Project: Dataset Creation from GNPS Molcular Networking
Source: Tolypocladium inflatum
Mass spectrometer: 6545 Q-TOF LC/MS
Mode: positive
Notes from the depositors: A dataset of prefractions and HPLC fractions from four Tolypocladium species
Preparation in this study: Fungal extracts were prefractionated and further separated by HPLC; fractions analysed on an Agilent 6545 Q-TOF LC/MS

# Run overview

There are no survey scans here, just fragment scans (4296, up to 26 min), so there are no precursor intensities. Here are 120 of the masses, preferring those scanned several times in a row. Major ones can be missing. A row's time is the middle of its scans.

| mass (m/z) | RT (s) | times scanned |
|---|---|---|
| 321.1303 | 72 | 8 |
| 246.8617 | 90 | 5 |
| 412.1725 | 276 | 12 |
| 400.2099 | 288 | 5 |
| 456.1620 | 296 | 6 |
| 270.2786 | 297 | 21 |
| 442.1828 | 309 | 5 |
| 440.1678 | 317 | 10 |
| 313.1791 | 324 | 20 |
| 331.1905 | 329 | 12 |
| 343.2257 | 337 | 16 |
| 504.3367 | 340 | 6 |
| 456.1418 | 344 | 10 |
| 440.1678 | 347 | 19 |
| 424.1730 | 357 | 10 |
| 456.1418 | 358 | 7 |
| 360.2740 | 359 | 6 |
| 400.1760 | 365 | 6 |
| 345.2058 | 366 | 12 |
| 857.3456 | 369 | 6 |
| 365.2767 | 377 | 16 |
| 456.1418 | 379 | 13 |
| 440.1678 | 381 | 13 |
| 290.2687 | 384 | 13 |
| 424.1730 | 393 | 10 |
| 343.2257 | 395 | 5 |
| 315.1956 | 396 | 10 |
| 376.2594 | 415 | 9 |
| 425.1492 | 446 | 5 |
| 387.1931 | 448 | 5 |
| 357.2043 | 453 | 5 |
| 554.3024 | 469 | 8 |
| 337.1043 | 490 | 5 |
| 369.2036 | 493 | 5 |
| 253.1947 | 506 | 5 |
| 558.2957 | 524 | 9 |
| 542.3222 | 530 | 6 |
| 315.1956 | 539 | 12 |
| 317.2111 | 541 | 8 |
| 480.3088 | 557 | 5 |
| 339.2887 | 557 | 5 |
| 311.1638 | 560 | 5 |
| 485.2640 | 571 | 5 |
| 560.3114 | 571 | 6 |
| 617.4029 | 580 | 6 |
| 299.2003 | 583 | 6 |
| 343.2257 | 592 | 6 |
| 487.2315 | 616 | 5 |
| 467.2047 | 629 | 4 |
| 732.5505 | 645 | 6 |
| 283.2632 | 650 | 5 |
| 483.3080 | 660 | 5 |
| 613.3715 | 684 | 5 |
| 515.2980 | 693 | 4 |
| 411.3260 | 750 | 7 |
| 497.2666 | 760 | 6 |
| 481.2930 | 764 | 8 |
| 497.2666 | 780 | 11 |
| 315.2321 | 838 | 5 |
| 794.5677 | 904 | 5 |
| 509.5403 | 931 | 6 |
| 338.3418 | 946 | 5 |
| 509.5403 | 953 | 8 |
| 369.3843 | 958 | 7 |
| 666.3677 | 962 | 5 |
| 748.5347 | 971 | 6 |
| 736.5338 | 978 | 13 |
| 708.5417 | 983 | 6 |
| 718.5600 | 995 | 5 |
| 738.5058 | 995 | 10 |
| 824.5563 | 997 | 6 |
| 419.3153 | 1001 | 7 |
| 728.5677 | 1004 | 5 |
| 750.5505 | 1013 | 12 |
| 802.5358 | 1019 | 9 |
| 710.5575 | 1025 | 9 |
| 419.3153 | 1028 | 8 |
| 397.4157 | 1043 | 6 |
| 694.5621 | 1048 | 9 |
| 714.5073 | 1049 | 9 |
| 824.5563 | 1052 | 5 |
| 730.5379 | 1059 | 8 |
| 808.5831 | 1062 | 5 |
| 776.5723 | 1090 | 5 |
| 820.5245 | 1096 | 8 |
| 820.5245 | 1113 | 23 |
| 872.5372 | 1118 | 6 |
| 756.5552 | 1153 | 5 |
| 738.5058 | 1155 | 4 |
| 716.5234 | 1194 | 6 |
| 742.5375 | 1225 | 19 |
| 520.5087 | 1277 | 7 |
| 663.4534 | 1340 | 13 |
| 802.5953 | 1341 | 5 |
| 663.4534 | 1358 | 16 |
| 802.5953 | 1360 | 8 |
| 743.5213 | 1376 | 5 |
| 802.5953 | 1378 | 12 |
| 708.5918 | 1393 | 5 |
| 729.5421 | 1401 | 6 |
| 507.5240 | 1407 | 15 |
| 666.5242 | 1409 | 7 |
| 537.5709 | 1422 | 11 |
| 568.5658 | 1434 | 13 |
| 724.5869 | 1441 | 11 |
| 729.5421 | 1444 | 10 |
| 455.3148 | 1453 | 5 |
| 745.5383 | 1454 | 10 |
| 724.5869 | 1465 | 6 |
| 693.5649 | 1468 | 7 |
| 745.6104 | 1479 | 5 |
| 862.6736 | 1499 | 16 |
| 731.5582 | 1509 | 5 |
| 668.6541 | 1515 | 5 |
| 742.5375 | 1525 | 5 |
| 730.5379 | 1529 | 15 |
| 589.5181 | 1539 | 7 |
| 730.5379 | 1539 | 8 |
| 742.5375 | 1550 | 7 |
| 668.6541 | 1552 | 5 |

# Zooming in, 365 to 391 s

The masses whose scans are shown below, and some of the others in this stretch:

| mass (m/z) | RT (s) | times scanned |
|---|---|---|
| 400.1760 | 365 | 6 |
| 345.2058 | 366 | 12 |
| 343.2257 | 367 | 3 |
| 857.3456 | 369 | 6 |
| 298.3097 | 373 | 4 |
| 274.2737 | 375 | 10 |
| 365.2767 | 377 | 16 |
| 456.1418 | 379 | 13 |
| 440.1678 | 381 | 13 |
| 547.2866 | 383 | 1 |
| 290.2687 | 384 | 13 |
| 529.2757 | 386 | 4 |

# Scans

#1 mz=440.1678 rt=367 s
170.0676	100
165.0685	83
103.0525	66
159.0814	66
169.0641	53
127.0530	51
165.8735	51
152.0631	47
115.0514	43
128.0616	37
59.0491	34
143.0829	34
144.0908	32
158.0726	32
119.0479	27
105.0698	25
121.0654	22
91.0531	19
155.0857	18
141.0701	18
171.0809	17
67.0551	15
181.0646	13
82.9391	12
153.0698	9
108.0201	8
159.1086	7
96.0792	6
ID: Ion formula probably C22H27NNaO7+. A better scan would help confirm this. Confidence 0.76.

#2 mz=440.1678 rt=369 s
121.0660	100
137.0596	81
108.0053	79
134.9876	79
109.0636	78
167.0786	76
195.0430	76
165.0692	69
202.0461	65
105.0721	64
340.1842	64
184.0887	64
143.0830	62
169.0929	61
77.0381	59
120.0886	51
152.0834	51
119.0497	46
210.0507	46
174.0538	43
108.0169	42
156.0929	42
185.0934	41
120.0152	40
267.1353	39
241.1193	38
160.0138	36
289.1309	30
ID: Ion formula probably C22H27NNaO7+. A better scan would help confirm this. Confidence 0.74.

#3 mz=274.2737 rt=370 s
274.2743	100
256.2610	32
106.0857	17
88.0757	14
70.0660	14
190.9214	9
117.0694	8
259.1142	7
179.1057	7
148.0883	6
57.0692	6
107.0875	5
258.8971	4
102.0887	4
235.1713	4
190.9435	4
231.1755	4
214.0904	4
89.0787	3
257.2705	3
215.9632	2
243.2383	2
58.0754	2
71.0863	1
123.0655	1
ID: Fragments: 106.0857 C4H12NO2+, 88.0757 C4H10NO+. Composition C16H36NO2+; not identified further.

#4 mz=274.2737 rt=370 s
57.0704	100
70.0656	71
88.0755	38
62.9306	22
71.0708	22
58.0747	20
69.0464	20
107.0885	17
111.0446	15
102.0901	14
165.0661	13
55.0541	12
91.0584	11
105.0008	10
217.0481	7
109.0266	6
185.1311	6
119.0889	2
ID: Composition C16H36NO2+; not identified further. A better scan would help confirm this. Confidence 0.97.

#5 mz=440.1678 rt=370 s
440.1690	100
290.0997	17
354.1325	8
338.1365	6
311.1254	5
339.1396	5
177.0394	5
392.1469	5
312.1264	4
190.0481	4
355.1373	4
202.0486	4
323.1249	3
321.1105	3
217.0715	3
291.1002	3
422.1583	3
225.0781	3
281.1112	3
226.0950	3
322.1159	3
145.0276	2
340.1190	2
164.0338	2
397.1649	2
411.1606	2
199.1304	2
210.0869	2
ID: Mass differences fit C5H7NO3 to 311.1254. Ion formula probably C22H27NNaO7+. A better scan would help confirm this. Confidence 0.72.

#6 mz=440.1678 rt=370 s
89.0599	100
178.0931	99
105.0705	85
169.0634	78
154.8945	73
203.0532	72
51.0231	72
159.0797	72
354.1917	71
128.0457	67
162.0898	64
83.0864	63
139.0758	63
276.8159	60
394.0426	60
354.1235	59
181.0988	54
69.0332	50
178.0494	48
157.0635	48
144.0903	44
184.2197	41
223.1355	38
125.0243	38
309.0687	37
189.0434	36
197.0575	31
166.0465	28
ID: Ion formula probably C22H27NNaO7+. A better scan would help confirm this. Confidence 0.75.

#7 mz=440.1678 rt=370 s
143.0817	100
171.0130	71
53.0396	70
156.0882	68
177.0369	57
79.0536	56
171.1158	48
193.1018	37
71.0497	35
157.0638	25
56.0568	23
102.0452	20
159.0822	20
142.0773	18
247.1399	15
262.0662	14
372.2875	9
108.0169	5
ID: Ion formula probably C22H27NNaO7+. A better scan would help confirm this. Confidence 0.74.

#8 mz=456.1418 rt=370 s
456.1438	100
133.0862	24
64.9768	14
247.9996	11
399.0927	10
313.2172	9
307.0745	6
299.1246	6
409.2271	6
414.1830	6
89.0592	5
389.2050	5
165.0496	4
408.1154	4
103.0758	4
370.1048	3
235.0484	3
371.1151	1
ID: Low-mass fragments fit 133.0862 C6H13O3+, 103.0758 C5H11O2+, 89.0592 C4H9O2+. No formula scored well. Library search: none.

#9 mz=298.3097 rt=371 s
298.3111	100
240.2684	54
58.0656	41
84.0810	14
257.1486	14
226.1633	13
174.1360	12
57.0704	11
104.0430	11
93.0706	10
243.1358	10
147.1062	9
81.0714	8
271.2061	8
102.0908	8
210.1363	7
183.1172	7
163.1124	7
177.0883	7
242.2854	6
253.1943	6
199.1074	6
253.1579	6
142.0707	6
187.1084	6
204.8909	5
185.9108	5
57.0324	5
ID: Ion formula probably C19H40NO+. A better scan would help confirm this.

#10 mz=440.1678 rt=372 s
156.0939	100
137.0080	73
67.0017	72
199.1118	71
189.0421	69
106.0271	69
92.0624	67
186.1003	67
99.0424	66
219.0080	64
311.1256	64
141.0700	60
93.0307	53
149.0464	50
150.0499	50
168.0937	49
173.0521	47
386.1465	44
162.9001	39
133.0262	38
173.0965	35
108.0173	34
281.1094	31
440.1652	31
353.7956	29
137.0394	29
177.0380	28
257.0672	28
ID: Mass differences fit C5H7NO3 to 311.1256. Ion formula probably C22H27NNaO7+. A better scan would help confirm this. Confidence 0.74.

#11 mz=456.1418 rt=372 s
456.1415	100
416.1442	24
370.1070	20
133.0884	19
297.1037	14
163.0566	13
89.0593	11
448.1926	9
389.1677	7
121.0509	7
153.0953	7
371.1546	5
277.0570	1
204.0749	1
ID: Low-mass fragments fit 121.0509 C5H5N4+, 89.0593 C4H9O2+. No formula scored well. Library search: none.

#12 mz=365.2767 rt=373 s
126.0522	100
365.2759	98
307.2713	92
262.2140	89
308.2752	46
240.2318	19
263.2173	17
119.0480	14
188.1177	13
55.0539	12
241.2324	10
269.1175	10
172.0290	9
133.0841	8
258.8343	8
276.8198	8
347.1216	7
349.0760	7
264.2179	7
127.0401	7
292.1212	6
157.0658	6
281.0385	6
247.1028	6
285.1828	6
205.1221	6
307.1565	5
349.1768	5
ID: Tentatively Lauramidopropyl betaine, CCCCCCCCCCCC(=O)NCCC[N+](C)(C)CC(=O)[O-] or a related isomer (C19H38N2O3, [M+Na]+). A better scan would help confirm this. Confidence 0.58.

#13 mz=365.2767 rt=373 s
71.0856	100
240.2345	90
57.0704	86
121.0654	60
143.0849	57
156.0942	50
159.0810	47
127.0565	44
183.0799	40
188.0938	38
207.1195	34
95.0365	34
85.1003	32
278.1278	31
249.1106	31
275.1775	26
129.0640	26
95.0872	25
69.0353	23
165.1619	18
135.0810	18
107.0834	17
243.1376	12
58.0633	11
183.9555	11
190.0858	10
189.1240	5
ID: [M+Na]+ of C19H38N2O3; probably Lauramidopropyl betaine, CCCCCCCCCCCC(=O)NCCC[N+](C)(C)CC(=O)[O-] or a near isomer. A better scan would help confirm this. Confidence 0.84.

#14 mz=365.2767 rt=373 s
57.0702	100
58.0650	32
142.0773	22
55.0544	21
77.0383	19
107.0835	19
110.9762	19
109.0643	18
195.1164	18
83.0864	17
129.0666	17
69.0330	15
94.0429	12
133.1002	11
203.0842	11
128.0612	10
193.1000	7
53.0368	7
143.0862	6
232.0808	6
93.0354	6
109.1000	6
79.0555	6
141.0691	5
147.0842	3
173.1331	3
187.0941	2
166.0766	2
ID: Tentatively Lauramidopropyl betaine, CCCCCCCCCCCC(=O)NCCC[N+](C)(C)CC(=O)[O-] or a related isomer (C19H38N2O3, [M+Na]+). A better scan would help confirm this. Confidence 0.58.

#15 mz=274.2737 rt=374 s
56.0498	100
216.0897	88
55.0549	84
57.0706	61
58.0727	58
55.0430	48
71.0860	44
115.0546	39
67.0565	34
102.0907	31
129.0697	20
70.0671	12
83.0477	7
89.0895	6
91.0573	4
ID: Composition C16H36NO2+; not identified further. Confidence 0.95.

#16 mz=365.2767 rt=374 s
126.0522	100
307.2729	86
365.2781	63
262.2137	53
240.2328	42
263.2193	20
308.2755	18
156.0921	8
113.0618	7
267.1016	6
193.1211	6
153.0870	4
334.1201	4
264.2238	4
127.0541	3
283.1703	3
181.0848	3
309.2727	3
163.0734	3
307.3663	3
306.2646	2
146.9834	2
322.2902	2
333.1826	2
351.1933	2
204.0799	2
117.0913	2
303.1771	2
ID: Assigned ions: 307.2729 C17H36N2NaO+, 262.2137 C15H29NNaO+, 126.0522 C4H9NNaO2+. [M+Na]+ of C19H38N2O3: Lauramidopropyl betaine, CCCCCCCCCCCC(=O)NCCC[N+](C)(C)CC(=O)[O-], or an isomer much like it. Confidence 0.91. Class: Carboxylic acids and derivatives.

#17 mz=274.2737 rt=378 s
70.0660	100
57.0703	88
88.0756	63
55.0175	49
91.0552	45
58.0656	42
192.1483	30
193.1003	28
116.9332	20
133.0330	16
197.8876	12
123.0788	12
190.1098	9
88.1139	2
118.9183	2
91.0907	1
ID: C16H36NO2+; most likely C16H35NO2 as [M+H]+. No structure assigned. Confidence 0.92.
Ranked candidates:
  Lauryldiethanolamine, CCCCCCCCCCCCN(CCO)CCO as [M+H]+, p=43%
  Palmitic acid, CCCCCCCCCCCCCCCC(=O)O as [M+NH4]+, p=8%
  not listed, p=49%

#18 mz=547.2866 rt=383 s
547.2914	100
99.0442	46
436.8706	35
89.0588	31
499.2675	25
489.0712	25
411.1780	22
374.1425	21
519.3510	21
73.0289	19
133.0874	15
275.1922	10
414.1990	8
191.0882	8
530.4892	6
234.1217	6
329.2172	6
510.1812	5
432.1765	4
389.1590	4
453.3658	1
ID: Low-mass fragments fit 99.0442 C5H7O2+, 73.0289 C3H5O2+. No formula scored well. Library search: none.

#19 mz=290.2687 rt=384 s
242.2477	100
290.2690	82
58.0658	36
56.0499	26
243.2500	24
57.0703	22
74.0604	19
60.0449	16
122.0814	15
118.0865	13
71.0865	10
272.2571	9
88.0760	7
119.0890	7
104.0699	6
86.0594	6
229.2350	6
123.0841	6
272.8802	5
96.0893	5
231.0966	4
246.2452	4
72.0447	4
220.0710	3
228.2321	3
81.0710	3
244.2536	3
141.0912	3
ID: Tentatively N,N-bis(2-hydroxyethyl)dodecan-1-amine oxide, CCCCCCCCCCCC[N+]([O-])(CCO)CCO or a related isomer (C16H35NO3, [M+H]+). Confidence 0.51. Class: Organonitrogen compounds.
Ranked candidates for C16H35NO3 [M+H]+:
  N,N-bis(2-hydroxyethyl)dodecan-1-amine oxide, CCCCCCCCCCCC[N+]([O-])(CCO)CCO, p=40%
  not listed, p=60%

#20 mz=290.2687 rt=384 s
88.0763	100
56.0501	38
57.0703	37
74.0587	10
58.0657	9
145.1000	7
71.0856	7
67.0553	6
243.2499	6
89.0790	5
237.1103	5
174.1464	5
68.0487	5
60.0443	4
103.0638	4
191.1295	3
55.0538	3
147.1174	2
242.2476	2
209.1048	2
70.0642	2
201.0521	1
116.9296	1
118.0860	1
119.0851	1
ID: Composition C16H36NO3+; not identified further. Confidence 0.97. Class: Organonitrogen compounds.

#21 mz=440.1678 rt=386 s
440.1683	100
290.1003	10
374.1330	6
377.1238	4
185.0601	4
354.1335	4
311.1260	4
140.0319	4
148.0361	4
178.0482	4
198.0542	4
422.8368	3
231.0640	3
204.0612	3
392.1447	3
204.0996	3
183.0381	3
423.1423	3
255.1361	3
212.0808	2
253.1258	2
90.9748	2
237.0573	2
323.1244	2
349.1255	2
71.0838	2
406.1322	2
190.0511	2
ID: Mass differences fit C5H7NO3 to 311.1260. Ion formula probably C22H27NNaO7+. A better scan would help confirm this. Confidence 0.73.

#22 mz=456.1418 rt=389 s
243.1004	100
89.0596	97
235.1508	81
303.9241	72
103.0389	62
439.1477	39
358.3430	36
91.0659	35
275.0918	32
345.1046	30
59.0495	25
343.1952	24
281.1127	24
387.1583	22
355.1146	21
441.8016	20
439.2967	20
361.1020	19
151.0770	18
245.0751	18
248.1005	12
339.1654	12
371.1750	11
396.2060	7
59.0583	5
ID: Low-mass fragments fit 103.0389 C4H7O3+, 89.0596 C4H9O2+, 59.0495 C3H7O+. No formula scored well. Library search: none.

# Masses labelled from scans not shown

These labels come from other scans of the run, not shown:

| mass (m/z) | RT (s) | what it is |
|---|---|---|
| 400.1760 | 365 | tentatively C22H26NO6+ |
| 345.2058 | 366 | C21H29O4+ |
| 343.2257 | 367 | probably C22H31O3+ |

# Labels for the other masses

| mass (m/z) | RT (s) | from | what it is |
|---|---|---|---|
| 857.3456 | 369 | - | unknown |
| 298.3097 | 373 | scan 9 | tentatively C19H40NO+ |
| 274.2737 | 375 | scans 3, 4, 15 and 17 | probably C16H35NO2 [M+H]+ |
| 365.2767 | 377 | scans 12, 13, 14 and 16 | likely Lauramidopropyl betaine or an isomer, C19H38N2O3 [M+Na]+, usually a lab contaminant |
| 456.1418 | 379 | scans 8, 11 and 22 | unknown |
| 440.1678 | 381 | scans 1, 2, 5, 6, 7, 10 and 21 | tentatively C22H27NNaO7+ |
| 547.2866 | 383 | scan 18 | unknown |
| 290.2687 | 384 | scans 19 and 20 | tentatively N,N-bis(2-hydroxyethyl)dodecan-1-amine oxide or an isomer, C16H35NO3 [M+H]+, usually a lab contaminant |
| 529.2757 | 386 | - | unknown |